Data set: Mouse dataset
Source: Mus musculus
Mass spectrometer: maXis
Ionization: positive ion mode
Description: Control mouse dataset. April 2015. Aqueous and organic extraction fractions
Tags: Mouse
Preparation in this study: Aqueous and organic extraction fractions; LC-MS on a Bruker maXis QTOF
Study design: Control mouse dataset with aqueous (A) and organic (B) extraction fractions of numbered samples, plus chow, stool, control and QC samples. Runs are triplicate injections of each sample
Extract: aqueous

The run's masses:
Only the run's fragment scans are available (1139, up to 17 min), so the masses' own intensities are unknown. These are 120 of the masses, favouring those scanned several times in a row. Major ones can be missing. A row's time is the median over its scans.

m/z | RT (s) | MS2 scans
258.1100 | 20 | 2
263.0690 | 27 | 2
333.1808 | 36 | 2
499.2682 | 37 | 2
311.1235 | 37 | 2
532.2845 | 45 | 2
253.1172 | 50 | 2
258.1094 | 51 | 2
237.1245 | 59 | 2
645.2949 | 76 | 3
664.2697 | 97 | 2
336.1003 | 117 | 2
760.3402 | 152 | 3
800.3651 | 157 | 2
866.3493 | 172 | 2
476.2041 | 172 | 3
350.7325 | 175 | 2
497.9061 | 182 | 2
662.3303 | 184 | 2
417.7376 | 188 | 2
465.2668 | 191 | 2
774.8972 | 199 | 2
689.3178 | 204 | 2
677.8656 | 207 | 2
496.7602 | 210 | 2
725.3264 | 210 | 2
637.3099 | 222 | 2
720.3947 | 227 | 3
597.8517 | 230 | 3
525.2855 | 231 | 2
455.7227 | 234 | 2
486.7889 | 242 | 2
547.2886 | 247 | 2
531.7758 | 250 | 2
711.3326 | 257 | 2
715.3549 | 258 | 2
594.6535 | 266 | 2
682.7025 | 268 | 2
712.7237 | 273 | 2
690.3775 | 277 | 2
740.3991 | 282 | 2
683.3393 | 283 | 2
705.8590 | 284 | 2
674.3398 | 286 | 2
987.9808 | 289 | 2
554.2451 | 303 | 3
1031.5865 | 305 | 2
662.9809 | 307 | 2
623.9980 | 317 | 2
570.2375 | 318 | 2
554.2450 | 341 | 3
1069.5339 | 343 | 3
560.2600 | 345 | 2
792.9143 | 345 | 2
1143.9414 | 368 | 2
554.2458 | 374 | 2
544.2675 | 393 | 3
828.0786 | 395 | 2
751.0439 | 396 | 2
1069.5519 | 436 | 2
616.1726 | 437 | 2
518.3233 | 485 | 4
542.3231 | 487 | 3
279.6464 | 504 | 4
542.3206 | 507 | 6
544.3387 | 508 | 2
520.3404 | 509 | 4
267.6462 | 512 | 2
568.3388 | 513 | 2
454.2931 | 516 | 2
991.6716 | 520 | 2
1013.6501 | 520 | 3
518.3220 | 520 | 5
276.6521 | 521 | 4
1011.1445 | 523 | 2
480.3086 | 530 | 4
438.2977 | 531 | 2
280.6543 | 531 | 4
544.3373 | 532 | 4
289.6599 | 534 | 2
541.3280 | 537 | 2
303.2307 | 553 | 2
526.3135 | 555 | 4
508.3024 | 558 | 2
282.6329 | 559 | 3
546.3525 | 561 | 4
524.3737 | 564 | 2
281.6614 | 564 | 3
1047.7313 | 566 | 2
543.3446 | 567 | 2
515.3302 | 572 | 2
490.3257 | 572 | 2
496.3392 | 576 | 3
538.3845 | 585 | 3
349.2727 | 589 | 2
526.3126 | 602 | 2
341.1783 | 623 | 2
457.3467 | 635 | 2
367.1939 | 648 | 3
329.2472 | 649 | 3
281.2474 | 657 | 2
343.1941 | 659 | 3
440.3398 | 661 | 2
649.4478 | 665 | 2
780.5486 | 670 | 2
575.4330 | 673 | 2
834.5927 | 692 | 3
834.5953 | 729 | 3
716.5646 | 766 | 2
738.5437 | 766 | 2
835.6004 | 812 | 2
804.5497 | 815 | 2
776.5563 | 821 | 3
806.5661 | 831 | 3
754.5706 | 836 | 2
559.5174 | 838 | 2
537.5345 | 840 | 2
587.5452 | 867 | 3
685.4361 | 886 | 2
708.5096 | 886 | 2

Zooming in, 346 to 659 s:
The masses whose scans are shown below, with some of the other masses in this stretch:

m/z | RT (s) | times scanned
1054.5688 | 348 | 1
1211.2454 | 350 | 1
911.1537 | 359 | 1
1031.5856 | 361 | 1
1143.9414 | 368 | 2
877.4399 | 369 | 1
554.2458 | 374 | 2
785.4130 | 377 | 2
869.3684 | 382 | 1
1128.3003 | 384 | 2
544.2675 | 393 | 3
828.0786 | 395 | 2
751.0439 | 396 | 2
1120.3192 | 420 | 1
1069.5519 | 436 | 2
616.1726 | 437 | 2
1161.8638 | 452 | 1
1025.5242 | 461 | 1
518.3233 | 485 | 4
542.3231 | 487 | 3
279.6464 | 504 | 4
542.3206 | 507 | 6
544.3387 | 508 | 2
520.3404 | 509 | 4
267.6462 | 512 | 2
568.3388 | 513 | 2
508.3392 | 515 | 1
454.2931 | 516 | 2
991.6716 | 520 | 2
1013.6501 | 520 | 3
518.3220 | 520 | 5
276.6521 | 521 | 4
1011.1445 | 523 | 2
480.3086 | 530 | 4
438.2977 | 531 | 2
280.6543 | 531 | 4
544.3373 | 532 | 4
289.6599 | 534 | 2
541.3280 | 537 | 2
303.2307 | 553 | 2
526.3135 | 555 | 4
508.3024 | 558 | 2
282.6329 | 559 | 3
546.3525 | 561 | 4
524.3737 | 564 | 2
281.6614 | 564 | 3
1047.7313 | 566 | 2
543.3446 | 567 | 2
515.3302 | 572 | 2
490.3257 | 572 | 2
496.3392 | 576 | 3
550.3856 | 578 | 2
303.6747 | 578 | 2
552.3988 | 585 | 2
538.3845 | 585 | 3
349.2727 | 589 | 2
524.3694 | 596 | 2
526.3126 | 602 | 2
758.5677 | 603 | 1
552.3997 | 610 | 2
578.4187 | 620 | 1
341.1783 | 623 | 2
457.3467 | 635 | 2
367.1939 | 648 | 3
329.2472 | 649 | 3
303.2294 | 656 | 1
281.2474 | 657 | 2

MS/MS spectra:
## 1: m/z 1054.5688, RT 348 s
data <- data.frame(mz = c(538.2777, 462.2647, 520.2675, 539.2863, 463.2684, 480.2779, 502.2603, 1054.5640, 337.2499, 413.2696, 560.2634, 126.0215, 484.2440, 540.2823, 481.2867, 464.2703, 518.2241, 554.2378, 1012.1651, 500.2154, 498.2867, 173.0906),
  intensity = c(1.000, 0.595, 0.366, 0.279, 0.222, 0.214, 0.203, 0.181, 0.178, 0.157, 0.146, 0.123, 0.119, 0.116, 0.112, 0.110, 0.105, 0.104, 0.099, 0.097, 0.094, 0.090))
Ion formula C52H90N2NaO14S2+; adduct and structure open. What was isolated is the M+1 isotope of that ion.

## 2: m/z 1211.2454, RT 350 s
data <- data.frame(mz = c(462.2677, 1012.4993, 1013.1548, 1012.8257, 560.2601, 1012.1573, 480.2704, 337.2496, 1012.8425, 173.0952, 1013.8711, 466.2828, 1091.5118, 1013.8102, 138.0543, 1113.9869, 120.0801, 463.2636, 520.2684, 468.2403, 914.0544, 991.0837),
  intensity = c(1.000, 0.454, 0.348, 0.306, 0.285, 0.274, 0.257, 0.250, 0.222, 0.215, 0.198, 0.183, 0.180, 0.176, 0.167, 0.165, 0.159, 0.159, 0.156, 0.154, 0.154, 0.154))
Low-mass fragments fit 120.0801 C8H10N+. No formula scored well. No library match.

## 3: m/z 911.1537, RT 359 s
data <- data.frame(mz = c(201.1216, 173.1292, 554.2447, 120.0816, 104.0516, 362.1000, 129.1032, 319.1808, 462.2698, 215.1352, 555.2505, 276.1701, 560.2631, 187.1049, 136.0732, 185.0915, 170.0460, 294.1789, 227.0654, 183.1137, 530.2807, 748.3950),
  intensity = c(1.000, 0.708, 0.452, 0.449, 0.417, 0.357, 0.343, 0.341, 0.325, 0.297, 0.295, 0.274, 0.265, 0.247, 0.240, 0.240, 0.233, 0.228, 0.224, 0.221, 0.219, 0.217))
Low-mass fragments fit 120.0816 C8H10N+. No formula scored well. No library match.

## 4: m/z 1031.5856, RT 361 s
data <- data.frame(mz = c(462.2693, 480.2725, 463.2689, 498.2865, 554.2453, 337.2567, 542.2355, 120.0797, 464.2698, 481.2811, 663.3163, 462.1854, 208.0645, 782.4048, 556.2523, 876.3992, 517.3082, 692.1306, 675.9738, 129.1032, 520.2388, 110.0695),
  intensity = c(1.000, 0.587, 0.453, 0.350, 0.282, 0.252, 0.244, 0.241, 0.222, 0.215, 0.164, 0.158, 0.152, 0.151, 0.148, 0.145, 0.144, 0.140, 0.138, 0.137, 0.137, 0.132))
Ion formula probably C52H91N2O14S2+.

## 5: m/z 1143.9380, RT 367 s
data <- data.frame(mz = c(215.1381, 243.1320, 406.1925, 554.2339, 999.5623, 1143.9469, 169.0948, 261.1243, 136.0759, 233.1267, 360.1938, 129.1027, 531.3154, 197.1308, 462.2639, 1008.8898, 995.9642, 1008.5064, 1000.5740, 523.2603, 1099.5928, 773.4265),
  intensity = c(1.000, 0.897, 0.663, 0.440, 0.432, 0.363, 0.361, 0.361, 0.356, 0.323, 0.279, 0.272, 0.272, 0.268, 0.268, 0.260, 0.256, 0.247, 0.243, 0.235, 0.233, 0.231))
No formula scored well. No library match.

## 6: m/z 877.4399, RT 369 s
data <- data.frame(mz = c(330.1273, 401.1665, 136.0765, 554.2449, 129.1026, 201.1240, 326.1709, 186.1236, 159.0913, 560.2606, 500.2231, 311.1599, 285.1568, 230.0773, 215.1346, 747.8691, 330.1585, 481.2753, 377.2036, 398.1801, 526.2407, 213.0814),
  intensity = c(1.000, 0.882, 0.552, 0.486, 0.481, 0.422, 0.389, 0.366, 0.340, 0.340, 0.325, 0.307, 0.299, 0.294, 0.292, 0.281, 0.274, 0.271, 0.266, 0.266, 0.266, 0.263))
Low-mass fragments fit 136.0765 C8H10NO+. No formula scored well. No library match.

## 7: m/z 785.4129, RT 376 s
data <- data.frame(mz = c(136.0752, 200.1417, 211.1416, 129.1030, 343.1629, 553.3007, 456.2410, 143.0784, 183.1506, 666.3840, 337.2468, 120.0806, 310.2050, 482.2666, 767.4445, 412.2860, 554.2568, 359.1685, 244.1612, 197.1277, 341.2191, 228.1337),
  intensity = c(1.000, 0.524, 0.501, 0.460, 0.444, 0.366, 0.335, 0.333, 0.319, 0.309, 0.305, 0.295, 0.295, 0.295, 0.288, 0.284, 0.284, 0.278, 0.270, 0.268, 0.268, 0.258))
Low-mass fragments fit 120.0806 C8H10N+. No formula scored well. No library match.

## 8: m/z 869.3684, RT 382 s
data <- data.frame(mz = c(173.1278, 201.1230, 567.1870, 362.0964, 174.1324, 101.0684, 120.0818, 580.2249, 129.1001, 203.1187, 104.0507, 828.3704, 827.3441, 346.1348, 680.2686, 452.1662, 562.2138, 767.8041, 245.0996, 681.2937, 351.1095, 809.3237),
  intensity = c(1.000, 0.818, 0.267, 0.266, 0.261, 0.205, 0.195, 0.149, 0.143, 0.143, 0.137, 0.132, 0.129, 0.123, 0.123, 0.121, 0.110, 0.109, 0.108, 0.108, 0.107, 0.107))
Low-mass fragments fit 120.0818 C8H10N+. No formula scored well. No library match.

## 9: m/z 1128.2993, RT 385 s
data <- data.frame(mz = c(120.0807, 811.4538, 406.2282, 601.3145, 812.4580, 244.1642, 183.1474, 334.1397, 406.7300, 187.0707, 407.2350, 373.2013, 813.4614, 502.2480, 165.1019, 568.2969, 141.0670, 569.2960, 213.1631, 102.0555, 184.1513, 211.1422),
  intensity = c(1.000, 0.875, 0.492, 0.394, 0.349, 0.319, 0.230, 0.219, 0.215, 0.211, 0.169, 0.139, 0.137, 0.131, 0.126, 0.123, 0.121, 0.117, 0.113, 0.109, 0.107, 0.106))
Low-mass fragments fit 120.0807 C8H10N+, 102.0555 C4H8NO2+. No formula scored well. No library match.

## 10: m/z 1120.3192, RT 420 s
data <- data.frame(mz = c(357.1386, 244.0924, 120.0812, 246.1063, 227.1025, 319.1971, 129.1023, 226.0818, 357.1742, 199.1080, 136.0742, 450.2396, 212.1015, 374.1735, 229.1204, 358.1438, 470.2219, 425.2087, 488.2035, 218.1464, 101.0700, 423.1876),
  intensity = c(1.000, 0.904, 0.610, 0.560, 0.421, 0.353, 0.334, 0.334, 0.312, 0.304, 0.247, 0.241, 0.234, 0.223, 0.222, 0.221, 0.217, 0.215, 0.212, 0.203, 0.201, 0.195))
Low-mass fragments fit 120.0812 C8H10N+, 101.0700 C4H9N2O+. No formula scored well. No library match.

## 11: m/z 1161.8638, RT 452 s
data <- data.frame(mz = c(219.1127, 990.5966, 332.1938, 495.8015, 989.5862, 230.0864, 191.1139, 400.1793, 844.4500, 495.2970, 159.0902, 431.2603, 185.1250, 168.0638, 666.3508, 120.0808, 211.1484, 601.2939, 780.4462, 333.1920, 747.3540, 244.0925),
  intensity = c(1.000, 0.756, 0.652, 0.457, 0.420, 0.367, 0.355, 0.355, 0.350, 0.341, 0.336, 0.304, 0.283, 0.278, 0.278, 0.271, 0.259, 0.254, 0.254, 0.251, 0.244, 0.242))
Low-mass fragments fit 120.0808 C8H10N+. No formula scored well. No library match.

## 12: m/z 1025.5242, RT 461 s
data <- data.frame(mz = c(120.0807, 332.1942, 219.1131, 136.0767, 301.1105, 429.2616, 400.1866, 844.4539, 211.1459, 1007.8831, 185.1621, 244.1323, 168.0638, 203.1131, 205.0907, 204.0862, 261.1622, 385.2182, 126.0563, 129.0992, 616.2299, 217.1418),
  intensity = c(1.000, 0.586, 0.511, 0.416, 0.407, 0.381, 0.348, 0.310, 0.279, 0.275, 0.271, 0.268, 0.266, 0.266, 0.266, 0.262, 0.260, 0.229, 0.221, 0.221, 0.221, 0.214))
Low-mass fragments fit 136.0767 C8H10NO+, 120.0807 C8H10N+. No formula scored well. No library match.

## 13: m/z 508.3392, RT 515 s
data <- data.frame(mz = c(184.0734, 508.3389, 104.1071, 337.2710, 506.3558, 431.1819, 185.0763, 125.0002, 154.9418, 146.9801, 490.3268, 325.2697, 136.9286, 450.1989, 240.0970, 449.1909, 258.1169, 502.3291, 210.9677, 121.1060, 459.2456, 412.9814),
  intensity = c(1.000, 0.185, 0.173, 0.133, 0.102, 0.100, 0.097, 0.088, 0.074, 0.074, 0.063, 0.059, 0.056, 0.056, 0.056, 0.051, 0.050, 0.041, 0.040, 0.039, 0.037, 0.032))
Likely the lipid LPC 17:1 (C25H50NO7P, [M+H]+).

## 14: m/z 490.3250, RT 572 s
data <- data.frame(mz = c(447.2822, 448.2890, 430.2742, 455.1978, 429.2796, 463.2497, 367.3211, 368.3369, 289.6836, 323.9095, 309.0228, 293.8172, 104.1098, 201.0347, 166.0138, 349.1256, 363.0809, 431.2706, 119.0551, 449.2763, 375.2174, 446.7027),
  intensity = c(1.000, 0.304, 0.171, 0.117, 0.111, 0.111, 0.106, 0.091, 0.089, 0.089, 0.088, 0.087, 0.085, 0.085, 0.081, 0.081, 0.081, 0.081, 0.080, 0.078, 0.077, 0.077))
Likely the lipid LPE O-18:0 (C23H50NO6P, [M+Na]+). A better scan would help confirm this.

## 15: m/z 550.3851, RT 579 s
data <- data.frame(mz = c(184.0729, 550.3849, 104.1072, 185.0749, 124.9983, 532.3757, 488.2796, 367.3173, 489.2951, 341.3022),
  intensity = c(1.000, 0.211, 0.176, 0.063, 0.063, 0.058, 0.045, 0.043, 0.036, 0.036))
[M+H]+ of LPC 20:1, C28H56NO7P (rule-based lipid annotation). Double-bond position and branching are not determined.

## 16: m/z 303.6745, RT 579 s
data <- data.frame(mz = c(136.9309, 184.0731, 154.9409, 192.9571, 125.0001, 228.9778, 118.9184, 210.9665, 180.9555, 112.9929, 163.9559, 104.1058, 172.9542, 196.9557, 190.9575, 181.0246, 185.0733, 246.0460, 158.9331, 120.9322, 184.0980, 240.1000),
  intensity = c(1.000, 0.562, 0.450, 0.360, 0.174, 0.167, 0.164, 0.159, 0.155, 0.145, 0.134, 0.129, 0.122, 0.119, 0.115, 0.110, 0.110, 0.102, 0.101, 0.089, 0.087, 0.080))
No formula scored well. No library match.

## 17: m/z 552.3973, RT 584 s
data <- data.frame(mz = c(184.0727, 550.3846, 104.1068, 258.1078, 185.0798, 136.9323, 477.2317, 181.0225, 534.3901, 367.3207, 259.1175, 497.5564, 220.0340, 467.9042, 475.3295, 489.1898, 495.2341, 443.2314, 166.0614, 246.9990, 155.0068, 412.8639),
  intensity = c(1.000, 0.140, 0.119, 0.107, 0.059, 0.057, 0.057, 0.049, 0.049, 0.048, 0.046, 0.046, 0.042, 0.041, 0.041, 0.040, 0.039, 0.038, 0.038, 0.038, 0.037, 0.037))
Tentatively the lipid LPC 20:0 (C28H58NO7P, [M+H]+). A better scan would help confirm this.

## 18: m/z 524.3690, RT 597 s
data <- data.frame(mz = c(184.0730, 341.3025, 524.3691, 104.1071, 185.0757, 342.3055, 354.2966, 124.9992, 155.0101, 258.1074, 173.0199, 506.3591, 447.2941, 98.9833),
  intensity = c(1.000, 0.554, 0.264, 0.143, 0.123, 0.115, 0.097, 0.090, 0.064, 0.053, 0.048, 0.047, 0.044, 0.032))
[M+H]+ of LPC 18:0, C26H54NO7P (rule-based lipid annotation).

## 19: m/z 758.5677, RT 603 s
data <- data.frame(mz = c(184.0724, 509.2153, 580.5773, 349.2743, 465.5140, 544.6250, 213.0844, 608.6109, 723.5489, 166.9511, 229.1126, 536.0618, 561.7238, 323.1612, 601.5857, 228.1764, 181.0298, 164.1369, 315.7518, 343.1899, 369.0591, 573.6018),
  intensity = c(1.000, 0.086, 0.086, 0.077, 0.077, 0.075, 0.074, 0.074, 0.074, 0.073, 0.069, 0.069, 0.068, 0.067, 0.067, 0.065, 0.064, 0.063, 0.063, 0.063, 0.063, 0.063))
PC 34:2, C42H80NO8P, [M+H]+; phosphatidylcholine by its class-specific fragments. Sum composition; the individual chains are not resolved.

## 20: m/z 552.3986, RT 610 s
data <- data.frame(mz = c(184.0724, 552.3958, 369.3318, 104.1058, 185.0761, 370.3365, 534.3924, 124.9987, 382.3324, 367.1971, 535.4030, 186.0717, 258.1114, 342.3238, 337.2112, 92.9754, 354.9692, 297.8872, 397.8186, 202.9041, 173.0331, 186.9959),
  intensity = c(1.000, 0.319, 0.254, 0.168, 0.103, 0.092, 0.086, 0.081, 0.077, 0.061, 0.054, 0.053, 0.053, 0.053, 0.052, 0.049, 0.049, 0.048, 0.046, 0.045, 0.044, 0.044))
Level 3: LPC 20:0 | C28H58NO7P | [M+H]+. The spectrum gives chain length, not branching or attachment site.

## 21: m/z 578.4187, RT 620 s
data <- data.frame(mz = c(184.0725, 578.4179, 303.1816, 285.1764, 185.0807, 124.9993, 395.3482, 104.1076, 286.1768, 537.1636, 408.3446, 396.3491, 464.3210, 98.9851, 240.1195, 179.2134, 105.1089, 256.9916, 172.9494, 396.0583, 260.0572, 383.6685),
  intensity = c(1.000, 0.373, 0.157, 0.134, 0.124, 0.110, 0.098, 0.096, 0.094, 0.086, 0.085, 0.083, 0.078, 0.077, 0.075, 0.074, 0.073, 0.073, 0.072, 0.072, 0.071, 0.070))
Level 3: LPC 22:1 | C30H60NO7P | [M+H]+.

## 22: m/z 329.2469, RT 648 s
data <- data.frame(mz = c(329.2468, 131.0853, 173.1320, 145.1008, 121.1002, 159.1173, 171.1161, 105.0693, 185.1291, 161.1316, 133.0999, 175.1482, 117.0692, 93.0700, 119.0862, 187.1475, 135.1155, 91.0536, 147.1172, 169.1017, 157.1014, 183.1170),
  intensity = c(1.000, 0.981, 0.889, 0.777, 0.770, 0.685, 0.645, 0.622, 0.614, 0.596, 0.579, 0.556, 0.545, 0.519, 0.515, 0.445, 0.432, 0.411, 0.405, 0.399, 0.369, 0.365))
Ion formula C22H33O2+; adduct and structure open.

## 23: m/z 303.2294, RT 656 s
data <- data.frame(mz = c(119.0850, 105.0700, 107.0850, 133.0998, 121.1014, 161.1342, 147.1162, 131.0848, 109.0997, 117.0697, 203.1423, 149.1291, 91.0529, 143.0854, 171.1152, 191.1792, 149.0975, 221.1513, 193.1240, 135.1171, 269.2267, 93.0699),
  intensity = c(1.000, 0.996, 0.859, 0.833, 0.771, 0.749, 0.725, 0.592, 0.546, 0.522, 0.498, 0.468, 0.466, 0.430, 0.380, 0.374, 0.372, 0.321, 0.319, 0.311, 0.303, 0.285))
Tentatively the lipid FA 18:2 (C18H32O2, [M+Na]+). This ion alone may not settle the call.

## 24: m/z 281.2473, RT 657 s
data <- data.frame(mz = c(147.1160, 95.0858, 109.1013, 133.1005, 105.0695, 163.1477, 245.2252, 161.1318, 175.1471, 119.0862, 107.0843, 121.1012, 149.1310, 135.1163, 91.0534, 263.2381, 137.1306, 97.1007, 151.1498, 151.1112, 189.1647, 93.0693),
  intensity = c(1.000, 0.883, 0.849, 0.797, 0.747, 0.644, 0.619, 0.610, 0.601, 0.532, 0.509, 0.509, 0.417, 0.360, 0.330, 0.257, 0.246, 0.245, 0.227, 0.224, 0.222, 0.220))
Comes out with scan 23, and together they fit one molecule, C18H32O2, as [M+Na]+ there and [M+H]+ here. [M+H]+ of C18H32O2. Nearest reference: FA 18:2; the fit is partial. (fatty acid)

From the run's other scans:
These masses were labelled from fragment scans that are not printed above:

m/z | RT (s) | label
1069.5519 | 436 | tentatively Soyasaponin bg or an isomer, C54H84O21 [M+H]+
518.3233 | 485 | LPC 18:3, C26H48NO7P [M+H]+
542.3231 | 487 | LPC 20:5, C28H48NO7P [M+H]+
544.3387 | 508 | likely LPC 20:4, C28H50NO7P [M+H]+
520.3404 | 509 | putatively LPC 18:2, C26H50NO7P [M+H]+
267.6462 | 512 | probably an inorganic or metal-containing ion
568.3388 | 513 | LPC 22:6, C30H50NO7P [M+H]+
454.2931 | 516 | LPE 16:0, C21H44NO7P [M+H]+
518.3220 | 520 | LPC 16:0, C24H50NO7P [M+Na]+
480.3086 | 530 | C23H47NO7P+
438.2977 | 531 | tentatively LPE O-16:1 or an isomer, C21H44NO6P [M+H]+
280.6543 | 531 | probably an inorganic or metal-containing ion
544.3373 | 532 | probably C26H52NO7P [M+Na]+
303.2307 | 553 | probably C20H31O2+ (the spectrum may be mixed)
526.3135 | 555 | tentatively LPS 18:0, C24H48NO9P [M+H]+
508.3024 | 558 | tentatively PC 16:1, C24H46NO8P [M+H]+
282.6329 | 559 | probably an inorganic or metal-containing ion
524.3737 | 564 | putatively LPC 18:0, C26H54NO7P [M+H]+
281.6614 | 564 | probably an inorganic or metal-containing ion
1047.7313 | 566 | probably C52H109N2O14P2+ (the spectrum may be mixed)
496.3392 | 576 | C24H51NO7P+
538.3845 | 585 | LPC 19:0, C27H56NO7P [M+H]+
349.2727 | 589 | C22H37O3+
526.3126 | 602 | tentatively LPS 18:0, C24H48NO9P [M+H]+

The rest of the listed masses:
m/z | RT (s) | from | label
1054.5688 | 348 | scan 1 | perhaps an isotope peak of C52H90N2NaO14S2+
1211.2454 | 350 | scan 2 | unknown
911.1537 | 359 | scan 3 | unknown
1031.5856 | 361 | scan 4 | tentatively C52H91N2O14S2+
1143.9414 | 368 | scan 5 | unknown
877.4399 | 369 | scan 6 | unknown
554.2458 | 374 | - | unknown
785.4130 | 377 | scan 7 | unknown
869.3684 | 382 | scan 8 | unknown
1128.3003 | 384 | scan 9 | unknown
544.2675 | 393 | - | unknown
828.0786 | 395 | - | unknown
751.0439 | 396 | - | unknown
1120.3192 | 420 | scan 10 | unknown
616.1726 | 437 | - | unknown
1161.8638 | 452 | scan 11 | unknown
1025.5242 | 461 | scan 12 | unknown
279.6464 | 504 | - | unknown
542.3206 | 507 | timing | probably [M+Na]+ of the molecule that gives 520.3404 (putatively LPC 18:2)
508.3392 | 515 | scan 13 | likely LPC 17:1, C25H50NO7P [M+H]+
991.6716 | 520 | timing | probably [2M+H]+ of the molecule that gives 518.3220 (LPC 16:0)
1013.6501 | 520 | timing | probably [2M+Na]+ of the molecule that gives 518.3220 (LPC 16:0)
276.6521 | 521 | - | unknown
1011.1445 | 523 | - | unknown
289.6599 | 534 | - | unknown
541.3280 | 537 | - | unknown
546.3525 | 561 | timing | probably [M+Na]+ of the molecule that gives 524.3737 (putatively LPC 18:0)
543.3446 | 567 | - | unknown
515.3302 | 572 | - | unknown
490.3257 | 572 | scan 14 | likely LPE O-18:0, C23H50NO6P [M+Na]+
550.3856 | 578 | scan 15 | LPC 20:1, C28H56NO7P [M+H]+
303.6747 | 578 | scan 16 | unknown
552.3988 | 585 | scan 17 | tentatively LPC 20:0, C28H58NO7P [M+H]+
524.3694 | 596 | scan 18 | LPC 18:0, C26H54NO7P [M+H]+
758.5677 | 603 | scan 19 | PC 34:2, C42H80NO8P [M+H]+
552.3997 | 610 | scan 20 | LPC 20:0, C28H58NO7P [M+H]+
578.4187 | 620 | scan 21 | LPC 22:1, C30H60NO7P [M+H]+
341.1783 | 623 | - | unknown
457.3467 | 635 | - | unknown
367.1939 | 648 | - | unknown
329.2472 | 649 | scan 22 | C22H33O2+
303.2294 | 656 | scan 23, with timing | probably [M+Na]+ of the molecule that gives 281.2474 (tentatively FA 18:2 or an isomer)
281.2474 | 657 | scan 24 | tentatively FA 18:2 or an isomer, C18H32O2 [M+H]+

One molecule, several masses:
- At 509 s, 2 masses probably come from one molecule, putatively LPC 18:2 (C26H50NO7P): 520.3404 [M+H]+ and 542.3206 [M+Na]+.
- At 520 s, 3 masses probably come from one molecule, LPC 16:0 (C24H50NO7P): 518.3220 [M+Na]+, 991.6716 [2M+H]+ and 1013.6501 [2M+Na]+.
- At 564 s, 2 masses probably come from one molecule, putatively LPC 18:0 (C26H54NO7P): 524.3737 [M+H]+ and 546.3525 [M+Na]+.
- At 657 s, 2 masses probably come from one molecule, tentatively FA 18:2 or an isomer (C18H32O2): 281.2474 [M+H]+ and 303.2294 [M+Na]+.